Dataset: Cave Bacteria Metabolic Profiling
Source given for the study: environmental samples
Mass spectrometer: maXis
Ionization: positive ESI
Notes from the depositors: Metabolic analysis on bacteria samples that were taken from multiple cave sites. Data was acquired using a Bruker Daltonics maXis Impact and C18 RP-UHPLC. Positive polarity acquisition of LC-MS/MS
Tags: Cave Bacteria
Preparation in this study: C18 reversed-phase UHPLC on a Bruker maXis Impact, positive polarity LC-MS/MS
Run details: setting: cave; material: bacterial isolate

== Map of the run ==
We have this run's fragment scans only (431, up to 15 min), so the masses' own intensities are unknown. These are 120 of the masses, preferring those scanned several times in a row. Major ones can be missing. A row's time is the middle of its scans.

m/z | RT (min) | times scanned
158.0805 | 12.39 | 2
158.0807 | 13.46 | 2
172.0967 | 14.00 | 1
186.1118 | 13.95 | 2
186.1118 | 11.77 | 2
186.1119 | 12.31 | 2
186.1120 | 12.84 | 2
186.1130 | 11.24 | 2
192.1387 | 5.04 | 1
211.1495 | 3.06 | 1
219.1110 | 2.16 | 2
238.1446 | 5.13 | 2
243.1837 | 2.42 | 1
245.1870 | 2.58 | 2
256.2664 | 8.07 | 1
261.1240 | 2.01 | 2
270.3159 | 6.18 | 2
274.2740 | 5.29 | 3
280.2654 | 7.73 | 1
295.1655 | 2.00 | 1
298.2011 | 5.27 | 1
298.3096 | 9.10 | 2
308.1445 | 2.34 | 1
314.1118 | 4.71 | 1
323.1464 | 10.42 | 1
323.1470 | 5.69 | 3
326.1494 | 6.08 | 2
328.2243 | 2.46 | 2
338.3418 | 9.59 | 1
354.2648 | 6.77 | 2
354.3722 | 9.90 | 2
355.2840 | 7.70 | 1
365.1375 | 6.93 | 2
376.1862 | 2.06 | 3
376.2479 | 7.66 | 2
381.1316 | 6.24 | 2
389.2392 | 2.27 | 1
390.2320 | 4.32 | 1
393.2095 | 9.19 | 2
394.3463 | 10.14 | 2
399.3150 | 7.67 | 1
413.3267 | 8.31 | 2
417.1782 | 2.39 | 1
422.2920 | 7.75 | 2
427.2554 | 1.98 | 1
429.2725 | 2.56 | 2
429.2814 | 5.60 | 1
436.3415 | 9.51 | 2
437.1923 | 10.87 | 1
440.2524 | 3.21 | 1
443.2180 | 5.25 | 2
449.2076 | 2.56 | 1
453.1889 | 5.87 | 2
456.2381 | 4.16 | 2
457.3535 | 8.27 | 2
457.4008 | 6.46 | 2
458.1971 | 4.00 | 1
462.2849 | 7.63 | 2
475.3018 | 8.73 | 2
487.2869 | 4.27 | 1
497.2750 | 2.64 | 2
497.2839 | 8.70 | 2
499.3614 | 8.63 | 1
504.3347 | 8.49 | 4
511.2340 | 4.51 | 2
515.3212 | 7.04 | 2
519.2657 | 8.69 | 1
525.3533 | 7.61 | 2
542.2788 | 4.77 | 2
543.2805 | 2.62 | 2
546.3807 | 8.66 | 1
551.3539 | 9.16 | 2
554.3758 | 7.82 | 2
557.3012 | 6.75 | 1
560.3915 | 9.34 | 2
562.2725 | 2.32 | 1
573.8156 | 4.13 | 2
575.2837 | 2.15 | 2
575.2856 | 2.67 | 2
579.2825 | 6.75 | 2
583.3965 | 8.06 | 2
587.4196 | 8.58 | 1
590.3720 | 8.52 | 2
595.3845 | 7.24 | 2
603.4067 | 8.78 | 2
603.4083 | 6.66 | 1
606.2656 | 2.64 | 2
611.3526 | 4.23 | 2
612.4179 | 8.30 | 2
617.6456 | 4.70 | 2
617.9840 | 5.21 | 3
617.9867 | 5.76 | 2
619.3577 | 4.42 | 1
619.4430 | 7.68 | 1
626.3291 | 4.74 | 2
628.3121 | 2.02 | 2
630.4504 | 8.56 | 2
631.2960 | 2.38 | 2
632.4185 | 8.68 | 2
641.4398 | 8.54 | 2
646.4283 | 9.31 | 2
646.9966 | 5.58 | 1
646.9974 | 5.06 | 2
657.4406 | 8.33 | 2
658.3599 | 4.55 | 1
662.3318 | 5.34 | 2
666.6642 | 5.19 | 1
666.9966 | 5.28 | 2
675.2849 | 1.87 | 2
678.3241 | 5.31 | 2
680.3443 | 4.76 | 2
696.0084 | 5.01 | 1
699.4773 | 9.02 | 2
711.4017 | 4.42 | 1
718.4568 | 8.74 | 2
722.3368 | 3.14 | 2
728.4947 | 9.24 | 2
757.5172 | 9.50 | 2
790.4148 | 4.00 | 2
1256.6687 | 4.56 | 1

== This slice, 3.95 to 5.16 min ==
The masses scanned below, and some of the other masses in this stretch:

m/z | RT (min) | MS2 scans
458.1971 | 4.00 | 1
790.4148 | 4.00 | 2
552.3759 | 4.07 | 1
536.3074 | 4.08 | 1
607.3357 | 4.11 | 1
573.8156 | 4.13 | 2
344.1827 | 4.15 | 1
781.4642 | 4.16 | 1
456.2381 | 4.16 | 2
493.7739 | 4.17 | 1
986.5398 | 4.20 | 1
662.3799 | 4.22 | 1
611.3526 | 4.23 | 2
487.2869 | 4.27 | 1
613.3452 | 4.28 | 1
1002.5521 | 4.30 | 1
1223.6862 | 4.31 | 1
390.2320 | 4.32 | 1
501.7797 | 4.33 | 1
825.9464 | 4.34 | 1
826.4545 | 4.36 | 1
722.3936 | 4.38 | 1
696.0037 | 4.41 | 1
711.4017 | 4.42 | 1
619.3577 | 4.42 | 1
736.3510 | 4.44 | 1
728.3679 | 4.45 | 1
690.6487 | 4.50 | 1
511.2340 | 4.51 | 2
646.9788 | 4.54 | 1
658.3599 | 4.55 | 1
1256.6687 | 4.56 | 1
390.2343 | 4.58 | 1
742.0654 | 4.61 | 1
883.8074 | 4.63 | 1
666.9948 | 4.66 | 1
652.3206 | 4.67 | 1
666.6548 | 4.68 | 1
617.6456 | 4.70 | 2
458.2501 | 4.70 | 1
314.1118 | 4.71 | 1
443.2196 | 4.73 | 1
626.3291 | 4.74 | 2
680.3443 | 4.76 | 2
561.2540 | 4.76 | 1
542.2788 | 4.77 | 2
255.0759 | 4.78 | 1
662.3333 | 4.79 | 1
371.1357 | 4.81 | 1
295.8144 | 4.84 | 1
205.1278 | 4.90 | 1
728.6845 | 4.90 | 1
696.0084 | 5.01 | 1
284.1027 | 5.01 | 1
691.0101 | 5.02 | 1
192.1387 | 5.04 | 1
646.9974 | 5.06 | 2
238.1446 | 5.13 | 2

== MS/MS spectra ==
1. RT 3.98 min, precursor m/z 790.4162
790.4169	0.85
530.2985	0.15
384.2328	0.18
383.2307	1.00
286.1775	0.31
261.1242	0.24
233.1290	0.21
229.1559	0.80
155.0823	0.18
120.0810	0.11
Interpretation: Peaks explained: 261.1242 C14H17N2O3+, 233.1290 C13H17N2O2+, 229.1559 C11H21N2O3+, 155.0823 C7H11N2O2+. [M+H]+ of C41H55N7O9; probably CCC(C)C(NC(=O)C1CCCN1C(=O)CNC(=O)C1CCCN1C(=O)C(Cc1ccccc1)NC(=O)C1CCCN1C(=O)C(N)Cc1ccc(O)cc1)C(=O)O or a near isomer. Estimated probability 0.73.

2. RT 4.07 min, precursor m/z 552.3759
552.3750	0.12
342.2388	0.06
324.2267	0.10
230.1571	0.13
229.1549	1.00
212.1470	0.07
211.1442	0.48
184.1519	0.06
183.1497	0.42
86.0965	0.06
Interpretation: Ion C28H50N5O6+, likely [M+H]+ of C28H49N5O6; structure open. Estimated probability 0.95.
Structure candidates for C28H49N5O6 [M+H]+, most likely first:
- CC(C)CC(N)C(=O)N1CCCC1C(=O)NC(CC(C)C)C(=O)N1CCCC1C(=O)NC(CC(C)C)C(=O)O, p=33%
- CCC(C)C(N)C(=O)N1CCCC1C(=O)NC(C(=O)N1CCCC1C(=O)NC(C(=O)O)C(C)CC)C(C)CC (in silico), p=10%
- none of these, p=57%

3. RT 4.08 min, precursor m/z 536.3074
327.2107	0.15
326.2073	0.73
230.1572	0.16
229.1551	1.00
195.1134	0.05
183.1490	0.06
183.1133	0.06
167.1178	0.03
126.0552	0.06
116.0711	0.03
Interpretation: Ion C26H42N5O7+, likely [M+H]+ of C26H41N5O7; structure open. Estimated probability 0.98.
Structure candidates for C26H41N5O7 [M+H]+, most likely first:
- CCC(C)C(NC(=O)C1CCCN1C(=O)C1CCCN1C(=O)C(NC(=O)C1CCC(=O)N1)C(C)C)C(=O)O (in silico), p=10%
- CC(C)CC(NC(=O)C1CCCN1C(=O)C1CCCN1C(=O)C(NC(=O)C1CCC(=O)N1)C(C)C)C(=O)O (in silico), p=6%
- none of these, p=84%

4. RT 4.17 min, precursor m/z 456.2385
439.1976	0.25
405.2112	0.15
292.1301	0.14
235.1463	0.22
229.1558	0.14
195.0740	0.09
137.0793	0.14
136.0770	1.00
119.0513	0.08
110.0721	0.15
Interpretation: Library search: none. No formula scored well.

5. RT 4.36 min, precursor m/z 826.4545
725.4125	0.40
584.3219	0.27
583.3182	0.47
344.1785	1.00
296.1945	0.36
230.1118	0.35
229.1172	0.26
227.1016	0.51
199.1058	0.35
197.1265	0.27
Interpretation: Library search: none. No formula scored well.

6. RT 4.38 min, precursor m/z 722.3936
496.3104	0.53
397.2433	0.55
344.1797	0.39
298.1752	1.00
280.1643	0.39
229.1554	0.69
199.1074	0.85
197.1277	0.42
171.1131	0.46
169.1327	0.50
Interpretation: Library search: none. No formula scored well.

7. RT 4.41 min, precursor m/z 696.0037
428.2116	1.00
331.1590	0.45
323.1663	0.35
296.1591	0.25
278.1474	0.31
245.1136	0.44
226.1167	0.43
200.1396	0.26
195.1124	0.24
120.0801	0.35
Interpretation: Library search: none. No formula scored well.

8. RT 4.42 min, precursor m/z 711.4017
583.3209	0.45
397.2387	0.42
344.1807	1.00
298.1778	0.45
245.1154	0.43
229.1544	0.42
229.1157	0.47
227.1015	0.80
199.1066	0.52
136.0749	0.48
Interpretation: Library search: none. No formula scored well.

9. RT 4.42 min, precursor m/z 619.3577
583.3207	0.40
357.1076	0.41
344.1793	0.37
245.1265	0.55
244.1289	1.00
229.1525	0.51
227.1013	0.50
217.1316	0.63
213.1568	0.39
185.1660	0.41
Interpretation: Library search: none. No formula scored well.

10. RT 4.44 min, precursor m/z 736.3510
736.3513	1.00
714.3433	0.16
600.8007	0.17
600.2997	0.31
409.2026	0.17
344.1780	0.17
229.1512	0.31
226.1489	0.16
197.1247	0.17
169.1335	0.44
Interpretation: Tentative composition C38H50N5O10+. A better scan would help confirm this. Estimated probability 0.65.

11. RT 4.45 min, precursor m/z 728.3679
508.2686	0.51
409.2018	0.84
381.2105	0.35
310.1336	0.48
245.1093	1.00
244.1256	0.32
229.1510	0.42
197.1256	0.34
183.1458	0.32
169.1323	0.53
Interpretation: Best formula C38H46FN9O5 as [M+H]+; not identified further.

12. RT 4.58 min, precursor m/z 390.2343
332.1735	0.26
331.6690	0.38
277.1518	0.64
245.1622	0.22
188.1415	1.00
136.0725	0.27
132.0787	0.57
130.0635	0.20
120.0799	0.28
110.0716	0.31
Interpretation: Tentative composition C21H32N3O4+. A better scan would help confirm this. Estimated probability 0.73.

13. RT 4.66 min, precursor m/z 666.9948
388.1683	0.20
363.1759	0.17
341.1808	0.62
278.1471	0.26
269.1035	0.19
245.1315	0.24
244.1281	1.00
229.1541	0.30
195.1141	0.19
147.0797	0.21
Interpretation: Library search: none. No formula scored well.

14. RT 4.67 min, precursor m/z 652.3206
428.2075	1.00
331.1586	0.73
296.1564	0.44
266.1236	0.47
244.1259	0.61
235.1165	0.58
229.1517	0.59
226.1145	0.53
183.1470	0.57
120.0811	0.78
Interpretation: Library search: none. No formula scored well.

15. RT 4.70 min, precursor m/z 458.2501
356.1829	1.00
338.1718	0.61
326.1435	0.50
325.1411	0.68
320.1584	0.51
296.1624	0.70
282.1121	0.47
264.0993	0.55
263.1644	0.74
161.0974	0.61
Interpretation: Ion C26H36NO6+, likely [M+H]+ of C26H35NO6; structure open. Estimated probability 0.89.

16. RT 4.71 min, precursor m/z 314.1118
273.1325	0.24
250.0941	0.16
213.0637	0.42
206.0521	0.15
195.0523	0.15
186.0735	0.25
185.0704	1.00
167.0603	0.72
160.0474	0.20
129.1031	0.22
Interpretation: [M+H]+ of C16H15N3O4; best candidate, uncertain: CC(O)C(NC(=O)c1cc2c(cn1)[nH]c1ccccc12)C(=O)O. A better scan would help confirm this. Estimated probability 0.54.
Structure candidates for C16H15N3O4 [M+H]+, most likely first:
- CC(O)C(NC(=O)c1cc2c(cn1)[nH]c1ccccc12)C(=O)O, p=54%
- none of these, p=46%

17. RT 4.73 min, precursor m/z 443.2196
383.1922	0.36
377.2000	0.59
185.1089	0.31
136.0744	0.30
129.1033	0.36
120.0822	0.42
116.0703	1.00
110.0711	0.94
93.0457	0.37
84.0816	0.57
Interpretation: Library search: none. No formula scored well. Small ions: 116.0703 C5H10NO2+, 84.0816 C5H10N+. Possible markers: 84.0816 (lysine or pipecolate immonium).

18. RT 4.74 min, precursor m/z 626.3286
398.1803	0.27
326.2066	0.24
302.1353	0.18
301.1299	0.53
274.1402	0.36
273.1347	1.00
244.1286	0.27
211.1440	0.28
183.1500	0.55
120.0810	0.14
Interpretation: Ion C31H44N7O7+, likely [M+H]+ of C31H43N7O7; structure open. Estimated probability 0.81.

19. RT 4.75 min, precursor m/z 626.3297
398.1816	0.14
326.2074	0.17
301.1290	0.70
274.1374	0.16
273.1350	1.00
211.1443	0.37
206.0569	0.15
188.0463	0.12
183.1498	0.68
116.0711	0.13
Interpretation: Ion C31H44N7O7+, likely [M+H]+ of C31H43N7O7; structure open. Estimated probability 0.82.

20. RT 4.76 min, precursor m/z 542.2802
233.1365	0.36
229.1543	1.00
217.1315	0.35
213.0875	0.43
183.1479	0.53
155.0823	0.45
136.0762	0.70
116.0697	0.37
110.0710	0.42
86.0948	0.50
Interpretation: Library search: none. No formula scored well. Small ions: 116.0697 C5H10NO2+, 86.0948 C5H12N+. Possible markers: 86.0948 (leucine or isoleucine immonium).

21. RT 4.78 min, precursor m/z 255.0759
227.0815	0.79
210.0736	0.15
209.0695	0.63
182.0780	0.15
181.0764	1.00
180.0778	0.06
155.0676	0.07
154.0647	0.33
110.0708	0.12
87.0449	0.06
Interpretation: Fragments: 227.0815 C13H11N2O2+, 209.0695 C13H9N2O+, 181.0764 C12H9N2+, 154.0647 C11H8N+. Ion C14H11N2O3+, likely [M+H]+ of C14H10N2O3; structure open. Estimated probability 0.95.
Structure candidates for C14H10N2O3 [M+H]+, most likely first:
- 9H-Pyrido(3,4-b)indole-3-carboxylic acid, 1-acetyl-, CC(=O)c1nc(C(=O)O)cc2c1[nH]c1ccccc12, p=15%
- O=C(O)c1cc2c([nH]c3ccccc32)c(C=CO)n1 (in silico), p=10%
- none of these, p=75%

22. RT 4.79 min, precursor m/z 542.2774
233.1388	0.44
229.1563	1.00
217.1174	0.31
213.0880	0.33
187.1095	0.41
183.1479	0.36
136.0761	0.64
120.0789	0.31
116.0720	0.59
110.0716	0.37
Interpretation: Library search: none. No formula scored well. Small ions: 116.0720 C5H10NO2+.

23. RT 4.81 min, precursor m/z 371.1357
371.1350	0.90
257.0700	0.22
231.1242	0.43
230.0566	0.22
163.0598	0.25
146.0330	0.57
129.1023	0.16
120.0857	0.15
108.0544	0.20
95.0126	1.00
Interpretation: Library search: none. No formula scored well.

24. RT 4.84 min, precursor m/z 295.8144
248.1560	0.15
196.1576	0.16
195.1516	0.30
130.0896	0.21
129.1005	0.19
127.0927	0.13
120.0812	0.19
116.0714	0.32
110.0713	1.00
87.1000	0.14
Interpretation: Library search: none. No formula scored well.

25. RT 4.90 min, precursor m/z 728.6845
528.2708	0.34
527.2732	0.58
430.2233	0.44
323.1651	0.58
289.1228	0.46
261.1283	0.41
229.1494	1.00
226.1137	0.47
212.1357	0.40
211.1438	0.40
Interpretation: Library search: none. No formula scored well.

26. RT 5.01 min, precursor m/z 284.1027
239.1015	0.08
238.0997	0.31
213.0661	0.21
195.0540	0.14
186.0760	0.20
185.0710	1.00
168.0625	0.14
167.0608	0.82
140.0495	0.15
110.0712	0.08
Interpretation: Ion C15H14N3O3+, likely [M+H]+ of C15H13N3O3; structure open. Estimated probability 0.96.
Structure candidates for C15H13N3O3 [M+H]+, most likely first:
- 2-(9H-pyrido[3,4-b]indole-3-carbonylamino)propanoic acid, CC(NC(=O)c1cc2c(cn1)[nH]c1ccccc12)C(=O)O, p=51%
- CC(NC(=O)c1nccc2c1[nH]c1ccccc12)C(=O)O (in silico), p=8%
- none of these, p=41%

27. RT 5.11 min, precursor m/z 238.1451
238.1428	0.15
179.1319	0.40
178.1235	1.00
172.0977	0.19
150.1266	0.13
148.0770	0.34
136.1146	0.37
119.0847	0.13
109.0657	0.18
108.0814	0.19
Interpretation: Ion C13H20NO3+, likely [M+H]+ of C13H19NO3; structure open. A better scan would help confirm this. Estimated probability 0.88.

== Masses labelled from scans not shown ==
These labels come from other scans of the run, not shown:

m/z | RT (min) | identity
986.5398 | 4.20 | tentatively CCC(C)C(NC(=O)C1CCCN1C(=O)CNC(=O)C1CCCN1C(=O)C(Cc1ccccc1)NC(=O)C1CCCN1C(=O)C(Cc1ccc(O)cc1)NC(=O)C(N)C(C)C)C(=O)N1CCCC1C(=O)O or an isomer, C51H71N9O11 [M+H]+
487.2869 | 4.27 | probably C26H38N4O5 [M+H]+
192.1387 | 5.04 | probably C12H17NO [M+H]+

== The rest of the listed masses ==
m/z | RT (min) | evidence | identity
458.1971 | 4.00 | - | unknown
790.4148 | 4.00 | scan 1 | likely CCC(C)C(NC(=O)C1CCCN1C(=O)CNC(=O)C1CCCN1C(=O)C(Cc1ccccc1)NC(=O)C1CCCN1C(=O)C(N)Cc1ccc(O)cc1)C(=O)O or an isomer, C41H55N7O9 [M+H]+
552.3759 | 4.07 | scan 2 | probably C28H49N5O6 [M+H]+
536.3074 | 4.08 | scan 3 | probably C26H41N5O7 [M+H]+
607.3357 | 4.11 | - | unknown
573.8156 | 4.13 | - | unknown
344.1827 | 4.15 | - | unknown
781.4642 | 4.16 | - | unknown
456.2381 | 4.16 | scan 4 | unknown
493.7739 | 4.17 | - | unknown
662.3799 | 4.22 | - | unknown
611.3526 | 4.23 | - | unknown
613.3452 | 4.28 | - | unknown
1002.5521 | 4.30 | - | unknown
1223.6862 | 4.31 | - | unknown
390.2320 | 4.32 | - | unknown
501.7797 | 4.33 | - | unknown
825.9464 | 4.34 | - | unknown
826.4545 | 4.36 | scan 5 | unknown
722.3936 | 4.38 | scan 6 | unknown
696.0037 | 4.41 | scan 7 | unknown
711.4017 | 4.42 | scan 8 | unknown
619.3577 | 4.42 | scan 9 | unknown
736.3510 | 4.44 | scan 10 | tentatively C38H50N5O10+
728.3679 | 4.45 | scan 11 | probably C38H46FN9O5 [M+H]+
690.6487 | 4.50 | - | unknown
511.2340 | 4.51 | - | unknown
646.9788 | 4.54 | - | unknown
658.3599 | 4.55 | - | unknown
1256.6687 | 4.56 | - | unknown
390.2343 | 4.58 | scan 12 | tentatively C21H32N3O4+
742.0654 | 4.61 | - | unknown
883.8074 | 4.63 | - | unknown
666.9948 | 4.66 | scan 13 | unknown
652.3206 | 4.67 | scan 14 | unknown
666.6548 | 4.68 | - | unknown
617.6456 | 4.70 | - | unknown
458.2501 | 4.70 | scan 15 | probably C26H35NO6 [M+H]+
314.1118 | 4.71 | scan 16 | tentatively CC(O)C(NC(=O)c1cc2c(cn1)[nH]c1ccccc12)C(=O)O, C16H15N3O4 [M+H]+
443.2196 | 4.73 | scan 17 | unknown
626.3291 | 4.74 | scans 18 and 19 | probably C31H43N7O7 [M+H]+
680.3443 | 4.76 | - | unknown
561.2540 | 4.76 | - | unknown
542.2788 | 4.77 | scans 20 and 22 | unknown
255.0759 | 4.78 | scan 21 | probably C14H10N2O3 [M+H]+
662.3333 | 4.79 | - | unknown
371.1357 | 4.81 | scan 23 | unknown
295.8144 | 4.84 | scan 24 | unknown
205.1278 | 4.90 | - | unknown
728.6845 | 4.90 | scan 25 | unknown
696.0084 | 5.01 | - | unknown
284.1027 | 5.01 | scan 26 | probably C15H13N3O3 [M+H]+
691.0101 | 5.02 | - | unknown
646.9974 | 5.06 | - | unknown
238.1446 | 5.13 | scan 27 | probably C13H19NO3 [M+H]+